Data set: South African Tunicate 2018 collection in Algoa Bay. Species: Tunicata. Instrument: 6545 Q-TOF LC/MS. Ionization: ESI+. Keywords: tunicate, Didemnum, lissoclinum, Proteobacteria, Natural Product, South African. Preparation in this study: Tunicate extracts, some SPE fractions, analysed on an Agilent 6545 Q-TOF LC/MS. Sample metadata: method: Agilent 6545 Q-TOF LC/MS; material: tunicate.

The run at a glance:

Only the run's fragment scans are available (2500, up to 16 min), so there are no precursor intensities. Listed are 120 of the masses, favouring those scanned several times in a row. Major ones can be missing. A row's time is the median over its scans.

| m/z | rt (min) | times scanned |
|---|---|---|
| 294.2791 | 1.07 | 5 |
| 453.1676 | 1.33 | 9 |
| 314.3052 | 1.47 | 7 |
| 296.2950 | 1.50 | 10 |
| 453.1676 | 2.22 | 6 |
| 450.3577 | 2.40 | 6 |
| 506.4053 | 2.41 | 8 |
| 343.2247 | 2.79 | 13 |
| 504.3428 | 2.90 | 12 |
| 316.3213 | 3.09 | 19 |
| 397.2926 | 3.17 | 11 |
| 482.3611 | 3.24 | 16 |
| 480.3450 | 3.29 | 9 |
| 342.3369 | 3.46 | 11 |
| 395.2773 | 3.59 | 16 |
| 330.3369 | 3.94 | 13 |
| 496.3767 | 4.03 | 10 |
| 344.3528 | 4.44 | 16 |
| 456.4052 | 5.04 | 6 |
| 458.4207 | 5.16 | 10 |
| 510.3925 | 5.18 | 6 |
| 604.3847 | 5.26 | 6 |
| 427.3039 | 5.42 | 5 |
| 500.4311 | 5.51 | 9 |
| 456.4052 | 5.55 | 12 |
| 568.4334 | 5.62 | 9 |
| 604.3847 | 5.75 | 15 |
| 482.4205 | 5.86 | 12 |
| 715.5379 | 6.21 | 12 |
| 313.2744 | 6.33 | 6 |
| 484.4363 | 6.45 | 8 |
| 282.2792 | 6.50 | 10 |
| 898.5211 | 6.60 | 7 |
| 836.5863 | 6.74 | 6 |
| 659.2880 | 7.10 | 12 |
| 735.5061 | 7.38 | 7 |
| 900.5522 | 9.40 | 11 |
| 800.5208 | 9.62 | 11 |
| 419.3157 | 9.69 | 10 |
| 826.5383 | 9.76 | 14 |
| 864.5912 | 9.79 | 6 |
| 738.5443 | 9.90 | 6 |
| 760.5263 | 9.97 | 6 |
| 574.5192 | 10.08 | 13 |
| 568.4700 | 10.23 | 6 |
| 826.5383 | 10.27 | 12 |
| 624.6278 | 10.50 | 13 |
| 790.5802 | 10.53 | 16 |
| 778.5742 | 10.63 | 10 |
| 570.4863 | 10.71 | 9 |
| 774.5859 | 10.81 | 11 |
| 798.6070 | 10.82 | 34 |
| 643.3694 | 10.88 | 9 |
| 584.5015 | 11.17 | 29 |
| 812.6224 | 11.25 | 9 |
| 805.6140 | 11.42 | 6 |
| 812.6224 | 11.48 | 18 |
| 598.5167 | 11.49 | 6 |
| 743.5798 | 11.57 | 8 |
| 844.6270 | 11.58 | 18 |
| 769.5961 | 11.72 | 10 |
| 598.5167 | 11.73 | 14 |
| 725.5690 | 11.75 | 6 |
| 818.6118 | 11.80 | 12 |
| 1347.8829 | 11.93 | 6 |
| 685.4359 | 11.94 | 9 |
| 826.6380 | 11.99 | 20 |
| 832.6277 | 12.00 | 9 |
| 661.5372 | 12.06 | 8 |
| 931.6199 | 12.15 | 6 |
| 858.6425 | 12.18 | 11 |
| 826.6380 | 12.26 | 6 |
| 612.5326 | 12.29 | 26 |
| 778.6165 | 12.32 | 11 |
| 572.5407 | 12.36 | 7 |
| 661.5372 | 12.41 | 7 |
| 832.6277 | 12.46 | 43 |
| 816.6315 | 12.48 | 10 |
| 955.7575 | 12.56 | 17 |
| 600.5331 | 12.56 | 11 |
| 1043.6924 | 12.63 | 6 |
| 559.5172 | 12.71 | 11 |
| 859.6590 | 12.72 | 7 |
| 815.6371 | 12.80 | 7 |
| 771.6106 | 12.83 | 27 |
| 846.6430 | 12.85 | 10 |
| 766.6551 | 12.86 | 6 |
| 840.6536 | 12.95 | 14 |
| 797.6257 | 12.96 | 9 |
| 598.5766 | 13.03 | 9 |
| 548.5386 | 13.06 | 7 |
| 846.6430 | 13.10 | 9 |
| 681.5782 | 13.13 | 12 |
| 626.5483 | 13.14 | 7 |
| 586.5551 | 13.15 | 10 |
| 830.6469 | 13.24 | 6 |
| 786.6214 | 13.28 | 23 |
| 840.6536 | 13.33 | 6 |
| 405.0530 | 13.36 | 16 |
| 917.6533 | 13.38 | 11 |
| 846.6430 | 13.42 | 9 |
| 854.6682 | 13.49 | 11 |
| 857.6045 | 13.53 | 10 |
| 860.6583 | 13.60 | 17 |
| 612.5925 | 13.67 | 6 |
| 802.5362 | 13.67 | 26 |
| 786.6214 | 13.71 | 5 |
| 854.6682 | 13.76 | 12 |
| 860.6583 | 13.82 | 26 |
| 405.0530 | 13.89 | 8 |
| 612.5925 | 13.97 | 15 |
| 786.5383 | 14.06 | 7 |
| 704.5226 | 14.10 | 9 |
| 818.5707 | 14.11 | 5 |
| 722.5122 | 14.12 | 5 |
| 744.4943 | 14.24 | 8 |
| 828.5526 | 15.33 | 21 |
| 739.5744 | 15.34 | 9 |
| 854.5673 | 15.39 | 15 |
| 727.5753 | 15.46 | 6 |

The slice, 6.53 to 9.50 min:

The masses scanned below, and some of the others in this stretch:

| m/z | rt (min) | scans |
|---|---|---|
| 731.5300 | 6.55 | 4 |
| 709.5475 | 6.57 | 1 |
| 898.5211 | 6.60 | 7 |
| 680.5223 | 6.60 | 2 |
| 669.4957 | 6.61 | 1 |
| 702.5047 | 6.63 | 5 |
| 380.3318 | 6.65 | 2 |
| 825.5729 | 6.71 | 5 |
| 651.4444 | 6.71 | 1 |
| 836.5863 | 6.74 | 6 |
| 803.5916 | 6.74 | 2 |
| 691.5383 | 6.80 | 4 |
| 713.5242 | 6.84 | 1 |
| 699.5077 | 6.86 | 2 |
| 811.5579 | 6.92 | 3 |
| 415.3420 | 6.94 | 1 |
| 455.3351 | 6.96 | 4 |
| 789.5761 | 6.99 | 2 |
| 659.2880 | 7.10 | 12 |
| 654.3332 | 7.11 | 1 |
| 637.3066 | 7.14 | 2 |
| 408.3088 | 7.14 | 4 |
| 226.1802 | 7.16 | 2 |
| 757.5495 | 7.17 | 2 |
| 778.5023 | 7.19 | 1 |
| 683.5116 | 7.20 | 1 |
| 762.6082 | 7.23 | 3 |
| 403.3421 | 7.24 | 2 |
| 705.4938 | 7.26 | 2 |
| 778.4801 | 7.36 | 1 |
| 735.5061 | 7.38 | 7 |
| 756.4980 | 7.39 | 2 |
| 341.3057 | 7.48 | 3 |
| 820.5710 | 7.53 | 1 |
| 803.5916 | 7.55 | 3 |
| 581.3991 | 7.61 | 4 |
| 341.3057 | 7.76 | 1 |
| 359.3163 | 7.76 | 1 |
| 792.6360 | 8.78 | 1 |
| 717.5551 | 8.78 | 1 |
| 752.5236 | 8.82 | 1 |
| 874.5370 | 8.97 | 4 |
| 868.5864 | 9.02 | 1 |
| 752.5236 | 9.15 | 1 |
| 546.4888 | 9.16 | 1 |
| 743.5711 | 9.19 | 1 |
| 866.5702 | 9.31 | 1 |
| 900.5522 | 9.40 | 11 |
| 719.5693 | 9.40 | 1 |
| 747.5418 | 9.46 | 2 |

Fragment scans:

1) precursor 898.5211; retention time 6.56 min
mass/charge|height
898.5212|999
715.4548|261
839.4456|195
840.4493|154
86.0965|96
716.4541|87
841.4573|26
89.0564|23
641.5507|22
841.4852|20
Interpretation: Ion C48H78NNaO11P+, likely [M+Na]+ of C48H78NO11P; structure open. Class: Glycerophospholipids.
Peak formulas, by exact mass:
  86.0965 = C5H12N+
  839.4456 = C45H69NaO11P+ (loss of C3H9N)
  841.4573 = C45H71NaO11P+ (loss of C3H7N)
  898.5212 = C48H78NNaO11P+ precursor

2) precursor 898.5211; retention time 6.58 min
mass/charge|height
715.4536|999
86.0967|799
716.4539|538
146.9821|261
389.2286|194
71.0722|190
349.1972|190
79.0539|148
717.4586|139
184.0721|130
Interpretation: Ion C48H78NNaO11P+, likely [M+Na]+ of C48H78NO11P; structure open. Class: Glycerophospholipids.
Peak formulas, by exact mass:
  79.0539 = C6H7+
  86.0967 = C5H12N+
  146.9821 = C2H5NaO4P+
  349.1972 = C18H30NaO5+

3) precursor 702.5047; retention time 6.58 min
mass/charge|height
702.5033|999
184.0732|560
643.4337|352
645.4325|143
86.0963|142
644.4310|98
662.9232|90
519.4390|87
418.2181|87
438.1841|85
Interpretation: Best ion formula, uncertain: C36H74NNaO8P+. Class: Glycerophospholipids. This ion alone may not settle the call.
Peak formulas, by exact mass:
  86.0963 = C5H12N+
  643.4337 = C33H65NaO8P+ (loss of C3H9N)
  702.5033 = C36H74NNaO8P+ precursor

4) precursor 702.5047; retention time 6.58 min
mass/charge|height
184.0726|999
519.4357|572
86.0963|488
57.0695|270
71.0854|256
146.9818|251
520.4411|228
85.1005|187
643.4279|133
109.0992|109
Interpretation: Probably PC 30:2, C38H72NO8P, as [M+H]+.
Peak formulas, by exact mass:
  57.0695 = C4H9+
  71.0854 = C5H11+
  85.1005 = C6H13+
  86.0963 = C5H12N+

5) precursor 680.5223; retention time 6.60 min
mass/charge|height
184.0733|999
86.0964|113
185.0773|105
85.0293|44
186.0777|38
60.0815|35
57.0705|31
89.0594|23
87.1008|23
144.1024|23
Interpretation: Best ion formula, uncertain: C36H75NO8P+. Class: Glycerophospholipids.
Peak formulas, by exact mass:
  85.0293 = C4H5O2+
  86.0964 = C5H12N+

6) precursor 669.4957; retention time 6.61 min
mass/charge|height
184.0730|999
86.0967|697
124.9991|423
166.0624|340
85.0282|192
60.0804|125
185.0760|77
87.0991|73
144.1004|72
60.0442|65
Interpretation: Probably SM 32:4;O2, C37H69N2O6P, as [M+H]+.
Peak formulas, by exact mass:
  60.0442 = C2H6NO+
  60.0804 = C3H10N+
  85.0282 = C4H5O2+
  86.0967 = C5H12N+
  124.9991 = C2H6O4P+
  166.0624 = C5H13NO3P+

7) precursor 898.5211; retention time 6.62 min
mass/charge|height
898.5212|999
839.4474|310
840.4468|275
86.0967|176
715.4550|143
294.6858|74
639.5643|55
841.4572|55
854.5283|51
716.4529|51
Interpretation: Best ion formula, uncertain: C48H78NNaO11P+. Class: Glycerophospholipids.
Peak formulas, by exact mass:
  86.0967 = C5H12N+
  839.4474 = C45H69NaO11P+ (loss of C3H9N)
  854.5283 = C47H78NNaO9P+ (loss of CO2)
  898.5212 = C48H78NNaO11P+ precursor

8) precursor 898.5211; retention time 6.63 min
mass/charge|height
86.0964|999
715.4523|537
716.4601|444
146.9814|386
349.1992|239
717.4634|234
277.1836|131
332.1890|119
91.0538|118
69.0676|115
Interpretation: Ion C48H78NNaO11P+, likely [M+Na]+ of C48H78NO11P; structure open.
Peak formulas, by exact mass:
  86.0964 = C5H12N+
  91.0538 = C7H7+
  146.9814 = C2H5NaO4P+
  277.1836 = C20H23N+•

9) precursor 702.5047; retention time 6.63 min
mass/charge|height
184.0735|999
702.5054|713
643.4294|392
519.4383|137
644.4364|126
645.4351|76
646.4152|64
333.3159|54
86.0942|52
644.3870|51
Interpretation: Ion C38H73NO8P+, likely [M+H]+ of C38H72NO8P; structure open. Class: Glycerophospholipids.
Peak formulas, by exact mass:
  333.3159 = C23H41O+
  519.4383 = C33H59O4+
  643.4294 = C35H64O8P+ (loss of C3H9N)
  702.5054 = C38H73NO8P+ precursor

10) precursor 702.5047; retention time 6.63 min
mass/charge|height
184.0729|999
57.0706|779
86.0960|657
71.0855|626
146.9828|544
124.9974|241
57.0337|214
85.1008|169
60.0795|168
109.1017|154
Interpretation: Probably PC 30:2, C38H72NO8P, as [M+H]+. This scan alone may not settle the call.
Peak formulas, by exact mass:
  57.0337 = C3H5O+
  57.0706 = C4H9+
  71.0855 = C5H11+
  85.1008 = C6H13+
  86.0960 = C5H12N+
  109.1017 = C8H13+

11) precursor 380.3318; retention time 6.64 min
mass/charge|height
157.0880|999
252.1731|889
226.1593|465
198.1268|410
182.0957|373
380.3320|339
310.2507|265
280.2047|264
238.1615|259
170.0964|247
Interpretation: Tentative formulas, best first: C27H42N+, score 0.68. Assuming C27H42N+: assigned ions: 280.2047 C20H26N+, 252.1731 C18H22N+, 226.1593 C16H20N+, 198.1268 C14H16N+, 182.0957 C13H12N+, 170.0964 C12H12N+.

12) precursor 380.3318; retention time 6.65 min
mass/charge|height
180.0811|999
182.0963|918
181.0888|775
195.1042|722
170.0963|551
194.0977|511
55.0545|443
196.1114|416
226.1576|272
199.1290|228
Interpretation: Tentative formulas, best first: C27H42N+, score 0.67. Assuming C27H42N+: assigned ions: 196.1114 C14H14N+, 182.0963 C13H12N+, 170.0963 C12H12N+, 55.0545 C4H7+.

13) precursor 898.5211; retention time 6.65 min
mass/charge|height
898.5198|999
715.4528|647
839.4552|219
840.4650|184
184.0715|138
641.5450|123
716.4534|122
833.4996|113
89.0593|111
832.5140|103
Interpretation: A weak lead: PC 40:9;O3, C48H78NO11P, [M+Na]+.
Peak formulas, by exact mass:
  833.4996 = C46H74O11P+ (loss of C2H4NNa)
  898.5198 = C48H78NNaO11P+ precursor

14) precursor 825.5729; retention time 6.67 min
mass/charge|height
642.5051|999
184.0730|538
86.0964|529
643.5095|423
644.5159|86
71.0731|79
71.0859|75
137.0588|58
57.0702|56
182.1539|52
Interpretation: Ion C43H83N2NaO9P+, likely [M+Na]+ of C43H83N2O9P; structure open.
Peak formulas, by exact mass:
  57.0702 = C4H9+
  71.0859 = C5H11+
  86.0964 = C5H12N+
  137.0588 = C8H9O2+
  182.1539 = C11H20NO+

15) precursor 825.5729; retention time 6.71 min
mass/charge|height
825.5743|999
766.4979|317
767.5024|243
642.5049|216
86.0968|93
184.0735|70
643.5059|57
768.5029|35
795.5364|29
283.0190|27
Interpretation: Best ion formula, uncertain: C43H83N2NaO9P+. This scan alone may not settle the call.
Peak formulas, by exact mass:
  86.0968 = C5H12N+
  766.4979 = C40H74NNaO9P+ (loss of C3H9N)
  767.5024 = C40H75NNaO9P+•
  825.5743 = C43H83N2NaO9P+ precursor

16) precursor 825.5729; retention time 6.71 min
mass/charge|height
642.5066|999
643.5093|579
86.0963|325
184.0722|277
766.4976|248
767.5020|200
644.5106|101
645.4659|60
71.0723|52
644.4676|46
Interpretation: Ion C43H83N2NaO9P+, likely [M+Na]+ of C43H83N2O9P; structure open.
Peak formulas, by exact mass:
  86.0963 = C5H12N+
  766.4976 = C40H74NNaO9P+ (loss of C3H9N)

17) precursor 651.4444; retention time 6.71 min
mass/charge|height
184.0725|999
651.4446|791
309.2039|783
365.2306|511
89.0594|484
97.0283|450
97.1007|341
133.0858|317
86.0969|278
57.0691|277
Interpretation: Fragments with one fitting formula: 97.1007 C7H13+, 89.0594 C4H9O2+, 86.0969 C5H12N+, 57.0691 C4H9+. Commonly read as 89.0594 (polyethylene glycol unit), though other structures fit.

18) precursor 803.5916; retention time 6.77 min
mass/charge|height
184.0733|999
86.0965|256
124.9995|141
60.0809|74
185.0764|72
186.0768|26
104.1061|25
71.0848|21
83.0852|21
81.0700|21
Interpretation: Appears at about the same time as scan 14, and together they fit one molecule, C43H83N2O9P, as [M+Na]+ there and [M+H]+ here. Without that clue: Fragments with one fitting formula: 86.0965 C5H12N+, 60.0809 C3H10N+.

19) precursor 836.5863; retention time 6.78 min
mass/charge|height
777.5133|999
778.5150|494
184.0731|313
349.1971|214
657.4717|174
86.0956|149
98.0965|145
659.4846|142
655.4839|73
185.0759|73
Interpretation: Mass differences fit C3H9N to 777.5133. Fragments with one fitting formula: 98.0965 C6H12N+, 86.0956 C5H12N+.

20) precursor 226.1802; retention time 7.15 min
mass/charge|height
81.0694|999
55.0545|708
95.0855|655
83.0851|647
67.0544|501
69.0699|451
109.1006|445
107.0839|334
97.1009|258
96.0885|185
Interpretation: Composition C13H24NO2+; not identified further.
Peak formulas, by exact mass:
  55.0545 = C4H7+
  67.0544 = C5H7+
  69.0699 = C5H9+
  81.0694 = C6H9+
  83.0851 = C6H11+
  95.0855 = C7H11+
  97.1009 = C7H13+
  109.1006 = C8H13+

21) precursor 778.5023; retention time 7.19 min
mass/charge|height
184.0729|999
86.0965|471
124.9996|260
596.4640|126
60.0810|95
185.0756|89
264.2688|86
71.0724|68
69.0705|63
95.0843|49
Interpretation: Fragments with one fitting formula: 86.0965 C5H12N+, 69.0705 C5H9+, 60.0810 C3H10N+.

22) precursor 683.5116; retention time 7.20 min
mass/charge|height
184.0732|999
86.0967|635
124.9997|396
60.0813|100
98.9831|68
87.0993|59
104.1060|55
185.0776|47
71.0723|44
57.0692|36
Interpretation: A weak lead: SM 33:4;O2, C38H71N2O6P, [M+H]+.
Peak formulas, by exact mass:
  60.0813 = C3H10N+
  86.0967 = C5H12N+
  98.9831 = H4O4P+
  104.1060 = C5H14NO+
  124.9997 = C2H6O4P+

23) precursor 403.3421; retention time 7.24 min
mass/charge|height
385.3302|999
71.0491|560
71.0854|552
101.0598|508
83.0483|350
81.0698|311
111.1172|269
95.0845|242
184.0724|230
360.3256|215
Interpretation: Ion C23H47O5+; neutral C23H46O5, RDBE 1; structure open.
Peak formulas, by exact mass:
  71.0491 = C4H7O+
  71.0854 = C5H11+
  81.0698 = C6H9+
  83.0483 = C5H7O+
  95.0845 = C7H11+
  101.0598 = C5H9O2+
  111.1172 = C8H15+
  385.3302 = C23H45O4+ (loss of H2O)

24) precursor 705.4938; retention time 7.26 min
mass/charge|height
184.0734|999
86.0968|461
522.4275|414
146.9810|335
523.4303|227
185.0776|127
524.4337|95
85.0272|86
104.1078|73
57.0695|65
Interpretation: Elutes with scan 22, and together they fit one molecule, C38H71N2O6P, as [M+H]+ there and [M+Na]+ here. The ion is then C38H71N2NaO6P+.
Peak formulas, by exact mass:
  57.0695 = C4H9+
  86.0968 = C5H12N+
  104.1078 = C5H14NO+

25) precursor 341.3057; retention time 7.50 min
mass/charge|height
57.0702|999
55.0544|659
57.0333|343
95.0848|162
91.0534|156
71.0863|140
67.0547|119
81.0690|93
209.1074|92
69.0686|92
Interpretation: Composition C21H41O3+; not identified further.
Peak formulas, by exact mass:
  55.0544 = C4H7+
  57.0333 = C3H5O+
  57.0702 = C4H9+
  67.0547 = C5H7+
  71.0863 = C5H11+
  81.0690 = C6H9+
  91.0534 = C7H7+
  95.0848 = C7H11+

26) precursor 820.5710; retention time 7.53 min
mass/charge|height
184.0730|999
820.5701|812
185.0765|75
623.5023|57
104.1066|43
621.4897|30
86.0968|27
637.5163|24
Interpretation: Best ion formula, uncertain: C43H83NO11P+.
Peak formulas, by exact mass:
  104.1066 = C5H14NO+
  820.5701 = C43H83NO11P+ precursor

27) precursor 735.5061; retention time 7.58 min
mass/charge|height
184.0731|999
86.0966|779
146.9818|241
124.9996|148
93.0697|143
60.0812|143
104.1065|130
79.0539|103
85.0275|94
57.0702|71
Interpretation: Composition C39H73N2NaO7P+; not identified further.
Peak formulas, by exact mass:
  57.0702 = C4H9+
  60.0812 = C3H10N+
  79.0539 = C6H7+
  85.0275 = C4H5O2+
  86.0966 = C5H12N+
  93.0697 = C7H9+
  104.1065 = C5H14NO+
  146.9818 = C2H5NaO4P+

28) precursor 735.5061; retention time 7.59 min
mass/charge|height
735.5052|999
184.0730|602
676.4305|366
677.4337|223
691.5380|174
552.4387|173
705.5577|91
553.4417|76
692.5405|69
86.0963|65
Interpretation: Composition C39H73N2NaO7P+; not identified further.
Peak formulas, by exact mass:
  86.0963 = C5H12N+
  676.4305 = C36H64NNaO7P+ (loss of C3H9N)
  735.5052 = C39H73N2NaO7P+ precursor

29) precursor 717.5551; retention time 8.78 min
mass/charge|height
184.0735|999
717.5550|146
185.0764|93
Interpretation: Best ion formula, uncertain: C39H78N2O7P+.

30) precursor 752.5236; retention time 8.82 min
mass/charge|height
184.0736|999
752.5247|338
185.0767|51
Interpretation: [M+H]+ of PC 34:5, C42H74NO8P.

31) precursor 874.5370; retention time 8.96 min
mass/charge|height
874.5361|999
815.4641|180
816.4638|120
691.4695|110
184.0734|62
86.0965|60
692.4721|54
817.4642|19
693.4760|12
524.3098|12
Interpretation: [M+Na]+ of PC 42:11, C50H78NO8P.
Peak formulas, by exact mass:
  86.0965 = C5H12N+
  524.3098 = C26H48NNaO6P+
  815.4641 = C47H69NaO8P+ (loss of C3H9N)
  874.5361 = C50H78NNaO8P+ precursor

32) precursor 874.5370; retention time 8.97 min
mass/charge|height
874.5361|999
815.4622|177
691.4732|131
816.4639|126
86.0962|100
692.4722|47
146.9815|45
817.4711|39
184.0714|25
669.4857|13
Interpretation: [M+Na]+ of PC 42:11, C50H78NO8P.
Peak formulas, by exact mass:
  86.0962 = C5H12N+
  146.9815 = C2H5NaO4P+
  815.4622 = C47H69NaO8P+ (loss of C3H9N)
  874.5361 = C50H78NNaO8P+ precursor

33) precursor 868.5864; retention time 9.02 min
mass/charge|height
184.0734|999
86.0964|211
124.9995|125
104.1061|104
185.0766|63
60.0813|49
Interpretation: The ion is best explained as C51H83NO8P+.
Peak formulas, by exact mass:
  60.0813 = C3H10N+
  86.0964 = C5H12N+
  104.1061 = C5H14NO+
  124.9995 = C2H6O4P+

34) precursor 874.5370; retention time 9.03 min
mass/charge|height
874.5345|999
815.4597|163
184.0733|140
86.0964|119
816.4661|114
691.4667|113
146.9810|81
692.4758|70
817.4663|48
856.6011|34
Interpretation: [M+Na]+ of PC 42:11, C50H78NO8P.
Peak formulas, by exact mass:
  86.0964 = C5H12N+
  146.9810 = C2H5NaO4P+
  815.4597 = C47H69NaO8P+ (loss of C3H9N)
  816.4661 = C47H70NaO8P+•
  874.5345 = C50H78NNaO8P+ precursor

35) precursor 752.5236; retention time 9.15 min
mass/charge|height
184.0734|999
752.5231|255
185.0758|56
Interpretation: [M+H]+ of PC 34:5, C42H74NO8P.

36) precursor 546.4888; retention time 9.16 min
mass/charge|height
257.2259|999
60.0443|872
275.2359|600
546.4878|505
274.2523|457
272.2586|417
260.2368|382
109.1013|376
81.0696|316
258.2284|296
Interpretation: Best ion formula, uncertain: C35H64NO3+.
Peak formulas, by exact mass:
  60.0443 = C2H6NO+
  81.0696 = C6H9+
  109.1013 = C8H13+
  257.2259 = C19H29+
  260.2368 = C18H30N+
  272.2586 = C16H34NO2+
  274.2523 = C19H32N+
  275.2359 = C19H31O+
  546.4878 = C35H64NO3+ precursor

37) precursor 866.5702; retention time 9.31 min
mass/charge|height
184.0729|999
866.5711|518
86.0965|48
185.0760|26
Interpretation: Formula only (level 4): ion C51H81NO8P+; adduct uncertain.
Peak formulas, by exact mass:
  86.0965 = C5H12N+
  866.5711 = C51H81NO8P+ precursor

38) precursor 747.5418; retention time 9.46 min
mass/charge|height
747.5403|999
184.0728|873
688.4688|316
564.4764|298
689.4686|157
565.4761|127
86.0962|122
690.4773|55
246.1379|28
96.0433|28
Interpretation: Composition C41H77N2NaO6P+; not identified further.
Peak formulas, by exact mass:
  86.0962 = C5H12N+
  688.4688 = C38H68NNaO6P+ (loss of C3H9N)
  747.5403 = C41H77N2NaO6P+ precursor

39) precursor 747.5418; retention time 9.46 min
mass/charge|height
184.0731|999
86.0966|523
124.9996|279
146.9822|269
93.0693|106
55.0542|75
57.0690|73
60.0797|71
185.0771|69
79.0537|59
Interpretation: Probably SM 38:7;O2, C43H75N2O6P, as [M+H]+.
Peak formulas, by exact mass:
  55.0542 = C4H7+
  57.0690 = C4H9+
  79.0537 = C6H7+
  86.0966 = C5H12N+
  93.0693 = C7H9+
  124.9996 = C2H6O4P+

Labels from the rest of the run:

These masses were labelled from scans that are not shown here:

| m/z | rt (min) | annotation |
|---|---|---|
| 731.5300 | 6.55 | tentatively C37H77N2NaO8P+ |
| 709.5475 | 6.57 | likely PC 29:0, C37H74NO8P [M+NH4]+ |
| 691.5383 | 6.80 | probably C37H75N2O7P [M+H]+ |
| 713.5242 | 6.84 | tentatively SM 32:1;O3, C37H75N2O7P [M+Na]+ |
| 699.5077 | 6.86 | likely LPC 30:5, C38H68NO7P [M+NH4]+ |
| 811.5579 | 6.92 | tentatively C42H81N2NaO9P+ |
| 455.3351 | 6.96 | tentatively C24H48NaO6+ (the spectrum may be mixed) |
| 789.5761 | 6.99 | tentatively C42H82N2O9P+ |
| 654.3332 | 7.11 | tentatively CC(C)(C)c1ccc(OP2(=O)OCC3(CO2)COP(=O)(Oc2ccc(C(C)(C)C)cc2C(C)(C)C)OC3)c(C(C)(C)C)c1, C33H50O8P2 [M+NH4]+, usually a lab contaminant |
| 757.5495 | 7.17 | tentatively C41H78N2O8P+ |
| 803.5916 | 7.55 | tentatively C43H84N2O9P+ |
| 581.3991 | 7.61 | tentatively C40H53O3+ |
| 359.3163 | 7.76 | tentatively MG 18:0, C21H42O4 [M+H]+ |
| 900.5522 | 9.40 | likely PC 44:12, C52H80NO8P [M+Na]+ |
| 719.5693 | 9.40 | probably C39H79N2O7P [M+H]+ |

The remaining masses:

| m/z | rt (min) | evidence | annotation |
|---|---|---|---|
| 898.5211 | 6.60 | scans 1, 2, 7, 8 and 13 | tentatively PC 40:9;O3, C48H78NO11P [M+Na]+ |
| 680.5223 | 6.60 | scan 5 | tentatively C36H75NO8P+ |
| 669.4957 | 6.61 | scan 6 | likely SM 32:4;O2, C37H69N2O6P [M+H]+ |
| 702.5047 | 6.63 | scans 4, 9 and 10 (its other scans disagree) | likely PC 30:2, C38H72NO8P [M+H]+ |
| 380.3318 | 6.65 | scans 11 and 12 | unknown |
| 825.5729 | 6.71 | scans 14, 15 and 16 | probably C43H83N2O9P [M+Na]+ |
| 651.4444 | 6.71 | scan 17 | unknown |
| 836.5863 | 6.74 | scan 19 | unknown |
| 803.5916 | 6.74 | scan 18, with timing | probably [M+H]+ of the molecule that gives 825.5729 (C43H83N2O9P) |
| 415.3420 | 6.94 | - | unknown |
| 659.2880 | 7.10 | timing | probably [M+Na]+ of the molecule that gives 654.3332 (C33H50O8P2), usually a lab contaminant |
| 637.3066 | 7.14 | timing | probably [M+H]+ of the molecule that gives 654.3332 (C33H50O8P2), usually a lab contaminant |
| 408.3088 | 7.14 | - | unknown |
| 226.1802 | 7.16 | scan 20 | C13H24NO2+ |
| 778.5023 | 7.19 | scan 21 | unknown |
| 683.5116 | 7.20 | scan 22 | tentatively SM 33:4;O2, C38H71N2O6P [M+H]+ |
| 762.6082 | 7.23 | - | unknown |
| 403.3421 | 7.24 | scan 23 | C23H47O5+ |
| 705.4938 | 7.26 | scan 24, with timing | probably [M+Na]+ of the molecule that gives 683.5116 (tentatively SM 33:4;O2) |
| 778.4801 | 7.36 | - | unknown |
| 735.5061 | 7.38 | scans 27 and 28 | C39H73N2NaO7P+ |
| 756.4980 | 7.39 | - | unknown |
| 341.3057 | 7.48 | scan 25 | C21H41O3+ |
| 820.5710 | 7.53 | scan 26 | tentatively C43H83NO11P+ |
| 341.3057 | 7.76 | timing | probably [M+H-H2O]+ of the molecule that gives 359.3163 (tentatively MG 18:0) |
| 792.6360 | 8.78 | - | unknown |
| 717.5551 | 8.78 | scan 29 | tentatively C39H78N2O7P+ |
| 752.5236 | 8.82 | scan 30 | PC 34:5, C42H74NO8P [M+H]+ |
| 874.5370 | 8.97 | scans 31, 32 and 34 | PC 42:11, C50H78NO8P [M+Na]+ |
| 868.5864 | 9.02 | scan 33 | C51H83NO8P+ |
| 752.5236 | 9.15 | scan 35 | PC 34:5, C42H74NO8P [M+H]+ |
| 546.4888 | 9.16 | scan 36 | tentatively C35H64NO3+ |
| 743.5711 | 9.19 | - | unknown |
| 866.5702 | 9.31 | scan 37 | C51H81NO8P+ |
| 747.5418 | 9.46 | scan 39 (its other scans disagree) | likely SM 38:7;O2, C43H75N2O6P [M+H]+ |

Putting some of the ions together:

- At 6.71 min, 2 masses probably come from one molecule, C43H83N2O9P: 825.5729 [M+Na]+ and 803.5916 [M+H]+.
- At 7.11 min, 3 masses probably come from one molecule, tentatively CC(C)(C)c1ccc(OP2(=O)OCC3(CO2)COP(=O)(Oc2ccc(C(C)(C)C)cc2C(C)(C)C)OC3)c(C(C)(C)C)c1 (C33H50O8P2), usually a lab contaminant: 654.3332 [M+NH4]+, 637.3066 [M+H]+ and 659.2880 [M+Na]+.
- At 7.20 min, 2 masses probably come from one molecule, tentatively SM 33:4;O2 (C38H71N2O6P): 683.5116 [M+H]+ and 705.4938 [M+Na]+.
- At 7.76 min, 2 masses probably come from one molecule, tentatively MG 18:0 (C21H42O4): 359.3163 [M+H]+ and 341.3057 [M+H-H2O]+.